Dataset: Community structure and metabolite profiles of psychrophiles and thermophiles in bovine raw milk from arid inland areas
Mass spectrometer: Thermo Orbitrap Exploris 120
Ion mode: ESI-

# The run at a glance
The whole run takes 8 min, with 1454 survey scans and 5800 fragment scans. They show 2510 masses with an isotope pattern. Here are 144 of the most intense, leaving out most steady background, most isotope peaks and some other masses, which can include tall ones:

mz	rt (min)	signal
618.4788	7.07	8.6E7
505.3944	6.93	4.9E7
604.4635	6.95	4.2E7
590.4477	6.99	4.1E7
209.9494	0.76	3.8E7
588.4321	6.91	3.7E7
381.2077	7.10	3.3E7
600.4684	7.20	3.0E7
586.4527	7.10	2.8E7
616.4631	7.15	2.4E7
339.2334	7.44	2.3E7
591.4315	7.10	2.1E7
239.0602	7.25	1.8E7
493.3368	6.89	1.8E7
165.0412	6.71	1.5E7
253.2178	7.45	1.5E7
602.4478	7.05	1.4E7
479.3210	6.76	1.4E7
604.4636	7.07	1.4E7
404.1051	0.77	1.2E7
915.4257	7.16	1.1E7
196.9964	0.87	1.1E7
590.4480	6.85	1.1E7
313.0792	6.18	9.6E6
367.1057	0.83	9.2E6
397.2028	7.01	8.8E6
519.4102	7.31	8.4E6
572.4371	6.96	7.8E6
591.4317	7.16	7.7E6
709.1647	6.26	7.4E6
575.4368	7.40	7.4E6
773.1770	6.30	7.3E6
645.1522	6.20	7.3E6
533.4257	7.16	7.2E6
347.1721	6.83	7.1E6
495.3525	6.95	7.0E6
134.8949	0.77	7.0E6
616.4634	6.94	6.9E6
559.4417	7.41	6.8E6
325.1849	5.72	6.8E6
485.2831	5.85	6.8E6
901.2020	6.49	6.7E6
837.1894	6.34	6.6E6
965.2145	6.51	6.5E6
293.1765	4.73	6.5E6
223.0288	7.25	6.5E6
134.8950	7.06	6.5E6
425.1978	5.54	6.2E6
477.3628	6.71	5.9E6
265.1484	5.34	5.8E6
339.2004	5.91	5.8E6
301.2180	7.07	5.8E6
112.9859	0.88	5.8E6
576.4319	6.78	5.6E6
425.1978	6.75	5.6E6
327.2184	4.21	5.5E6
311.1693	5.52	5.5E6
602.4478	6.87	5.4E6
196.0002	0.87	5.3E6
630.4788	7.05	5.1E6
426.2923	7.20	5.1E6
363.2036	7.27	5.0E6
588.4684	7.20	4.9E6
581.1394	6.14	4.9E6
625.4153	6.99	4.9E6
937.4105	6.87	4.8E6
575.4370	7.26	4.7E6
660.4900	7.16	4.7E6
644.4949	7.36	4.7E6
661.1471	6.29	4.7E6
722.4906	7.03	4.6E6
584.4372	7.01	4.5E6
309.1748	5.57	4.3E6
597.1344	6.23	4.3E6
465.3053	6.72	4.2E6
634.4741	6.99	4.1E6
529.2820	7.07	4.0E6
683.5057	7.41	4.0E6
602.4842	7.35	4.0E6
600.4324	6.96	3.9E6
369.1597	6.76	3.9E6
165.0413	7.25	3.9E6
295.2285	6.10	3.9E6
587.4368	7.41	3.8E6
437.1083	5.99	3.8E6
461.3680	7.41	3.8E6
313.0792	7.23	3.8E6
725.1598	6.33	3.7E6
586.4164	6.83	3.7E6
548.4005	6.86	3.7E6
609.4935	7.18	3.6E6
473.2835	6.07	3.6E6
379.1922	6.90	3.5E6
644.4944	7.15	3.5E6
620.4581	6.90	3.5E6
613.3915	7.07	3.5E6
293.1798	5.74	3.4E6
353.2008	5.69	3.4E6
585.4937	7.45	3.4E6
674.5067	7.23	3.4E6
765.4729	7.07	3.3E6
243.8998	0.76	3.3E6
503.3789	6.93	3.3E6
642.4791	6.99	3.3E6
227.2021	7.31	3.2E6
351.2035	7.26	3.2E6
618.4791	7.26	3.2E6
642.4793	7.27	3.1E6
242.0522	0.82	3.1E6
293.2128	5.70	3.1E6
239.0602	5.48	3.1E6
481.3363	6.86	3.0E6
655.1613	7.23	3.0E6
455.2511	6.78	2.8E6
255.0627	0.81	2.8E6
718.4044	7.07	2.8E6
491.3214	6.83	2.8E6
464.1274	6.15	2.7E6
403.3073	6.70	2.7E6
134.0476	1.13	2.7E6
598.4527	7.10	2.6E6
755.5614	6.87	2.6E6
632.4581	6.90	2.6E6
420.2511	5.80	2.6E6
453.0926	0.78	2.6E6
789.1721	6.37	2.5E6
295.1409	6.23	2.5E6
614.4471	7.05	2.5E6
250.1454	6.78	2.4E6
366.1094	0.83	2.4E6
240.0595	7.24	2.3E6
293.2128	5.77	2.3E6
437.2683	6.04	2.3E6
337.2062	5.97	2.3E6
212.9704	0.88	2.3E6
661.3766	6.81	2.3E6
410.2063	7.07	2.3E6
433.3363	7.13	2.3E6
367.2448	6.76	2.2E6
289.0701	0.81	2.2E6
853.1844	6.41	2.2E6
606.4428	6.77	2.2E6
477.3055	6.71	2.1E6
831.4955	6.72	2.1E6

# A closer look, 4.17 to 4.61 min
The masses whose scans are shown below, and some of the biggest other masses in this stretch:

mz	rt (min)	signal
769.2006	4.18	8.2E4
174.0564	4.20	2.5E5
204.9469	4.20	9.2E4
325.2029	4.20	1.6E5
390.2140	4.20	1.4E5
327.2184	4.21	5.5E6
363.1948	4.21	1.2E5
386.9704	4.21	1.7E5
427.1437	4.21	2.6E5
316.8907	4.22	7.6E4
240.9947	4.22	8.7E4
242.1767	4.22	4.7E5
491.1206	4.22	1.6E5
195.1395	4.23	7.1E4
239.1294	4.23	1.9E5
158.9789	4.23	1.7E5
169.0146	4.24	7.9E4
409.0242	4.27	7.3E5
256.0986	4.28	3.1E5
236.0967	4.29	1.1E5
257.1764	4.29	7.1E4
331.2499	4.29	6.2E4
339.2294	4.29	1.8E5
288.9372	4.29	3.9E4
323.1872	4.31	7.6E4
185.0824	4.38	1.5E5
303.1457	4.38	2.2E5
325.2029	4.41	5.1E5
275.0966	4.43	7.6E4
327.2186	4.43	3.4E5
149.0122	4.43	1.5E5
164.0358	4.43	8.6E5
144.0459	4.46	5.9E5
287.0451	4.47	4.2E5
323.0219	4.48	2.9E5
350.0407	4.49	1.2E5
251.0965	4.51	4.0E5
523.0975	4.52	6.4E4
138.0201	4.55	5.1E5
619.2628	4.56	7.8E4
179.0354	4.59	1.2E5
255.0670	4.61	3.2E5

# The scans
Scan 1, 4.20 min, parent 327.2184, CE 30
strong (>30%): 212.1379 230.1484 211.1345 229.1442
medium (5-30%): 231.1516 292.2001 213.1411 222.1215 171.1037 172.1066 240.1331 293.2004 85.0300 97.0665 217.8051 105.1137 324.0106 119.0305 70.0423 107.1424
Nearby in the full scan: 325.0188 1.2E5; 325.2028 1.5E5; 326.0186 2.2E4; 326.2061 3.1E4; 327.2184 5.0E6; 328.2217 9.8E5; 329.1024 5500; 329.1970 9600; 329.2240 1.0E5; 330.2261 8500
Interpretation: Best ion formula, uncertain: C18H31O5-. Some main peaks are unassigned, so the spectrum may be mixed.

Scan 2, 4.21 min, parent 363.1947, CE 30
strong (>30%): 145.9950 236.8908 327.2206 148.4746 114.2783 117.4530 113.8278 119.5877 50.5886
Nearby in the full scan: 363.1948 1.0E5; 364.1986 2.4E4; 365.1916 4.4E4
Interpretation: Elutes with scan 1, and the two masses fit one molecule, C18H32O5, as [M-H]- there and [M+Cl]- here. So this ion is probably C18H32ClO5-.

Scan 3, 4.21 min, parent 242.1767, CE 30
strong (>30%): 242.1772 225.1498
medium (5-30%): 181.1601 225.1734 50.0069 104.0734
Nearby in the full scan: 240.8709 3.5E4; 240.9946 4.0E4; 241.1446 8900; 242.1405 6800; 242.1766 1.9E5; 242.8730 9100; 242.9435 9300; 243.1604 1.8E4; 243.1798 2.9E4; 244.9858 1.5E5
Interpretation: The ion is C13H24NO3-. Estimated probability 0.92.
Possible structures for C13H25NO3 [M-H]- (probability):
  Val-C8:0, CCCCCCCC(=O)NC(C(=O)O)C(C)C: 0.14
  2-amino-4-oxotridecanoic acid, CCCCCCCCCC(=O)CC(N)C(=O)O: 0.06
  2-amino-8-oxotridecanoic acid, CCCCCC(=O)CCCCCC(N)C(=O)O: 0.06
  other: 0.74
Peaks:
  m/z 181.1601 C12H21O- loss of CH3NO2
  m/z 225.1498 C13H21O3- loss of NH3
  m/z 242.1772 C13H24NO3- precursor

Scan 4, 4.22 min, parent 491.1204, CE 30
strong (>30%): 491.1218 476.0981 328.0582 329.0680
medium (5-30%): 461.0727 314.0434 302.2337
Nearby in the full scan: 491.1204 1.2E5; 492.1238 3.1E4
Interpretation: [M-H]- of C23H24O12; probably jaceoside, COc1cc(-c2cc(=O)c3c(O)c(OC)c(OC4OC(CO)C(O)C(O)C4O)cc3o2)ccc1O or a near isomer. Estimated probability 0.71.
Peaks:
  m/z 314.0434 C16H10O7-•
  m/z 329.0680 C17H13O7-
  m/z 461.0727 C21H17O12- loss of C2H6
  m/z 476.0981 C22H20O12-•
  m/z 491.1218 C23H23O12- precursor

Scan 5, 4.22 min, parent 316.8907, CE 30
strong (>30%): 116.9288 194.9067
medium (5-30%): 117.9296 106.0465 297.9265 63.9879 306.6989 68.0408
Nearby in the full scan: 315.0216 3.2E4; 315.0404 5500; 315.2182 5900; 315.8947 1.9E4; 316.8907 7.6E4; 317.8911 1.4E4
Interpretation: Likely inorganic or metal-containing ion. Estimated probability 0.80.

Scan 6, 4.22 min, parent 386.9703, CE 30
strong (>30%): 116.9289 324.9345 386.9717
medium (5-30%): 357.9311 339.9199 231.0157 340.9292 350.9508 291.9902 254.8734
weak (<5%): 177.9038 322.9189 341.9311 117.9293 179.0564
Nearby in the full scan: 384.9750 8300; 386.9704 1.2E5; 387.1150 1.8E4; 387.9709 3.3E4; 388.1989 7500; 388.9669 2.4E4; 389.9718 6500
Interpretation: Likely inorganic or metal-containing ion. Estimated probability 0.80.

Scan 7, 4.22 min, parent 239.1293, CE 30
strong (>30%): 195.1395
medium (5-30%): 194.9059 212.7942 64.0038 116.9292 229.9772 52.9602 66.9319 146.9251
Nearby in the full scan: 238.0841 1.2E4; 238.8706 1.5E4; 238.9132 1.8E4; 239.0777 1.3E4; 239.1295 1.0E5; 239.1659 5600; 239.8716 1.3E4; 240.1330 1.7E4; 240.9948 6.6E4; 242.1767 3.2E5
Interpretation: The ion is C13H19O4-. Estimated probability 0.91.
Peaks:
  m/z 195.1395 C12H19O2- loss of CO2

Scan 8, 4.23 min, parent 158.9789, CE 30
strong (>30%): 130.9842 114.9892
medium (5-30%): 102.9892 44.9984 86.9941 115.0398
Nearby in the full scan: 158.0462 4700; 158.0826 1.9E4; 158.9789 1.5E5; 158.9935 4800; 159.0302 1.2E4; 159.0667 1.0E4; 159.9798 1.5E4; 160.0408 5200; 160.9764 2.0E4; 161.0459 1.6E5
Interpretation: Probably not a sample metabolite as such: magnesium adduct ion, MgC3H3O6-. Estimated probability 0.86.

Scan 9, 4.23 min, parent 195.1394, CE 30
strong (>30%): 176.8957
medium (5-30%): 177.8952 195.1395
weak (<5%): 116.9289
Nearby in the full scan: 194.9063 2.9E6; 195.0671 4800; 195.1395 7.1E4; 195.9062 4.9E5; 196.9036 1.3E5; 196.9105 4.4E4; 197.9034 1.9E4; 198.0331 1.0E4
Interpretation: Best ion formula, uncertain: C12H19O2-. Possibly formed in the source. The spectrum may be mixed.

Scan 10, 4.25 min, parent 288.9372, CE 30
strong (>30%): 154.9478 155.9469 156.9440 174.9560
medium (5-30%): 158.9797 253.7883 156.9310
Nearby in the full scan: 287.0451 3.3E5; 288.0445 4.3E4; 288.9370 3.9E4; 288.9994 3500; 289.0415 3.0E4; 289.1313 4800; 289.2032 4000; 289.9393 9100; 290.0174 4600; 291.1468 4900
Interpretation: Likely inorganic or metal-containing ion. Estimated probability 0.80. The spectrum may be mixed.

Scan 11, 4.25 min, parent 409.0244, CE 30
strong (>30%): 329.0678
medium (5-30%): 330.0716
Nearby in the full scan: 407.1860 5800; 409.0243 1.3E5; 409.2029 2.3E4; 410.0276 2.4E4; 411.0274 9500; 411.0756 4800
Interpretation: Best ion formula, uncertain: C17H13O10S-. Estimated probability 0.55.
Peaks:
  m/z 329.0678 C17H13O7- loss of SO3

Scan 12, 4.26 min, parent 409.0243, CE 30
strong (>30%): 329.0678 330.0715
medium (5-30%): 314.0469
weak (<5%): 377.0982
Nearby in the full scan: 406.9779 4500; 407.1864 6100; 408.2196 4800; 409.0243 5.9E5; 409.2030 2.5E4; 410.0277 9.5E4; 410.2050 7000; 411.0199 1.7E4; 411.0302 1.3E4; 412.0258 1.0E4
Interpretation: Best ion formula, uncertain: C17H13O10S-. This scan alone may not settle the call. Estimated probability 0.74.
Peaks:
  m/z 329.0678 C17H13O7- loss of SO3

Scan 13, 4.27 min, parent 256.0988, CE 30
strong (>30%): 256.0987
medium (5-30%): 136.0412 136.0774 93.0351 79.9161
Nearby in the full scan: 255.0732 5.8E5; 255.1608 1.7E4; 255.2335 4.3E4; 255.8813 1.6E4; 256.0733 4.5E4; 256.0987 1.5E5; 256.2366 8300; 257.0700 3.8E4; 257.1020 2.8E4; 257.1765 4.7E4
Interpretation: Likely formula C15H15NO3 ([M-H]-, ion C15H14NO3-). Estimated probability 0.92.
Possible structures for C15H15NO3 [M-H]- (probability):
  4-hydroxy-N-[2-(4-hydroxyphenyl)ethyl]benzamide, O=C(NCCc1ccc(O)cc1)c1ccc(O)cc1: 0.48
  n-(2-hydroxybenzoyl) tyramine, O=C(NCCc1ccc(O)cc1)c1ccccc1O: 0.09
  4-hydroxy-N-[2-(2-hydroxyphenyl)ethyl]benzamide, O=C(NCCc1ccccc1O)c1ccc(O)cc1: 0.05
  other: 0.38
Peaks:
  m/z 93.0351 C6H5O-
  m/z 136.0412 C7H6NO2-
  m/z 136.0774 C8H10NO-
  m/z 256.0987 C15H14NO3- precursor

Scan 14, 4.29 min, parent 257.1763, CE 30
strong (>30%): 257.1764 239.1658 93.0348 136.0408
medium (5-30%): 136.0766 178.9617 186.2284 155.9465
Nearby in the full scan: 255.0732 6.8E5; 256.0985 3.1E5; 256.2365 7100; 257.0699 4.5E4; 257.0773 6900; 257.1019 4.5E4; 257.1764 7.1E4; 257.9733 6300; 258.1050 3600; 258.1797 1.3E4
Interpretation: Likely formula C14H26O4 ([M-H]-, ion C14H25O4-). Estimated probability 0.89. The spectrum may be mixed.
Possible structures for C14H26O4 [M-H]- (probability):
  Tetradecanedioic acid, O=C(O)CCCCCCCCCCCCC(=O)O: 0.29
  other: 0.71
Peaks:
  m/z 93.0348 C6H5O-
  m/z 239.1658 C14H23O3- loss of H2O
  m/z 257.1764 C14H25O4- precursor

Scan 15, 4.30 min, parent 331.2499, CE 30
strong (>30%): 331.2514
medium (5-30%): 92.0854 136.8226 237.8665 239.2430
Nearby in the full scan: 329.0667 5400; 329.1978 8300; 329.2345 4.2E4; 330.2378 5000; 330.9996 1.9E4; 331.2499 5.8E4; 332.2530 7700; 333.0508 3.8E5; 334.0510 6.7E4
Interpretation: Best ion formula, uncertain: C18H35O5-. Some main peaks are unassigned, so the spectrum may be mixed.

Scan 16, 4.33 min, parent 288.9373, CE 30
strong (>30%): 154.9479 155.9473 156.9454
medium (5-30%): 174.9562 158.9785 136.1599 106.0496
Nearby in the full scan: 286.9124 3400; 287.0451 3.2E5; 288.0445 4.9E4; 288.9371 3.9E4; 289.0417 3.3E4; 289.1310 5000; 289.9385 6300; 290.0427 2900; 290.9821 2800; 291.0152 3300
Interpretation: Likely inorganic or metal-containing ion. Estimated probability 0.80. The spectrum may be mixed.

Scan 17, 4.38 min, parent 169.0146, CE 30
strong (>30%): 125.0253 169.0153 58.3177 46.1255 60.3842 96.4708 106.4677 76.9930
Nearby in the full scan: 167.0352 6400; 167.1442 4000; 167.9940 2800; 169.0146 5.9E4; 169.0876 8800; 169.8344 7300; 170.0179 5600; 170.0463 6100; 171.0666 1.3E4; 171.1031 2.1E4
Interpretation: The ion is C7H5O5-. This scan alone may not settle the call. Some main peaks are unassigned, so the spectrum may be mixed.

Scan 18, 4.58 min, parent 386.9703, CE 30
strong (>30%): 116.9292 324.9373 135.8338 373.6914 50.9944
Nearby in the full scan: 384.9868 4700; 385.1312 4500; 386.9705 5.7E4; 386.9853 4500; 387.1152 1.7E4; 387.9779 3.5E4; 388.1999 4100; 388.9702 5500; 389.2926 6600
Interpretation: Likely inorganic or metal-containing ion. Estimated probability 0.65.

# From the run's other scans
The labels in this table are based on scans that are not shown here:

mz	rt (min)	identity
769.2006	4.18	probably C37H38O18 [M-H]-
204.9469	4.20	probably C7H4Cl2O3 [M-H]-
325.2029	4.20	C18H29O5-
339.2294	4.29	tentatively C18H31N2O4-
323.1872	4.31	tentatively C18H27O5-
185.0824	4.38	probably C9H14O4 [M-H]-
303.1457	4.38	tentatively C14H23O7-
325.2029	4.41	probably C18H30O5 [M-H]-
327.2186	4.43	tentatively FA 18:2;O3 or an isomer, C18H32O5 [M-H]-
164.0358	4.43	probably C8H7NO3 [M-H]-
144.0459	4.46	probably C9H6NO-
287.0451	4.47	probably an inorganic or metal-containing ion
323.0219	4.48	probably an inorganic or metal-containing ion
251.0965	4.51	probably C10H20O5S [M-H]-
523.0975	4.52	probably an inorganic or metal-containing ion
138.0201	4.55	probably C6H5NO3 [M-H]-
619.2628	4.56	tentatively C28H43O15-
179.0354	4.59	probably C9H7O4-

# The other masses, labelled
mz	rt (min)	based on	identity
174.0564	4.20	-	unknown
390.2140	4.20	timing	probably [M+NO3]- of the molecule that gives 327.2184 (tentatively C18H32O5)
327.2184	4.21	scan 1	tentatively C18H31O5- (the spectrum may be mixed), which with 363.1948 and 390.2140 fits [M-H]- of C18H32O5
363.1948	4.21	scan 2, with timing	probably [M+Cl]- of the molecule that gives 327.2184 (tentatively C18H32O5)
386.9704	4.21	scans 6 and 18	probably an inorganic or metal-containing ion
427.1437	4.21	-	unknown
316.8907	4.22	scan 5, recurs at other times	probably an inorganic or metal-containing ion (perhaps background, or a peak's tail)
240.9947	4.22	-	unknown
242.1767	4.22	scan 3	C13H24NO3-
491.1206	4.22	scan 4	likely jaceoside or an isomer, C23H24O12 [M-H]-
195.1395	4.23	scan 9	tentatively C12H19O2- (the spectrum may be mixed)
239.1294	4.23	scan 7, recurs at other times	C13H19O4- (perhaps background, or a peak's tail)
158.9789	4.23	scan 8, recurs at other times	probably a magnesium adduct ion (perhaps background, or a peak's tail)
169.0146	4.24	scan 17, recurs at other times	probably C7H5O5- (the spectrum may be mixed) (perhaps background, or a peak's tail)
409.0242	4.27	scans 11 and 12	tentatively C17H13O10S-
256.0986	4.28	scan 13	probably C15H15NO3 [M-H]-
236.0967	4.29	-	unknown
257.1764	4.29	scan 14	probably C14H26O4 [M-H]- (the spectrum may be mixed)
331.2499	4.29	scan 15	tentatively C18H35O5- (the spectrum may be mixed)
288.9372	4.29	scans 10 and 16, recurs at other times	probably an inorganic or metal-containing ion (perhaps background, or a peak's tail)
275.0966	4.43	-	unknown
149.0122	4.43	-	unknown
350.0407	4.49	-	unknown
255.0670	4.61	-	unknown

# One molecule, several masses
- At 4.21 min, 3 masses probably come from one molecule, C18H32O5: 327.2184 [M-H]-, 363.1948 [M+Cl]- and 390.2140 [M+NO3]-.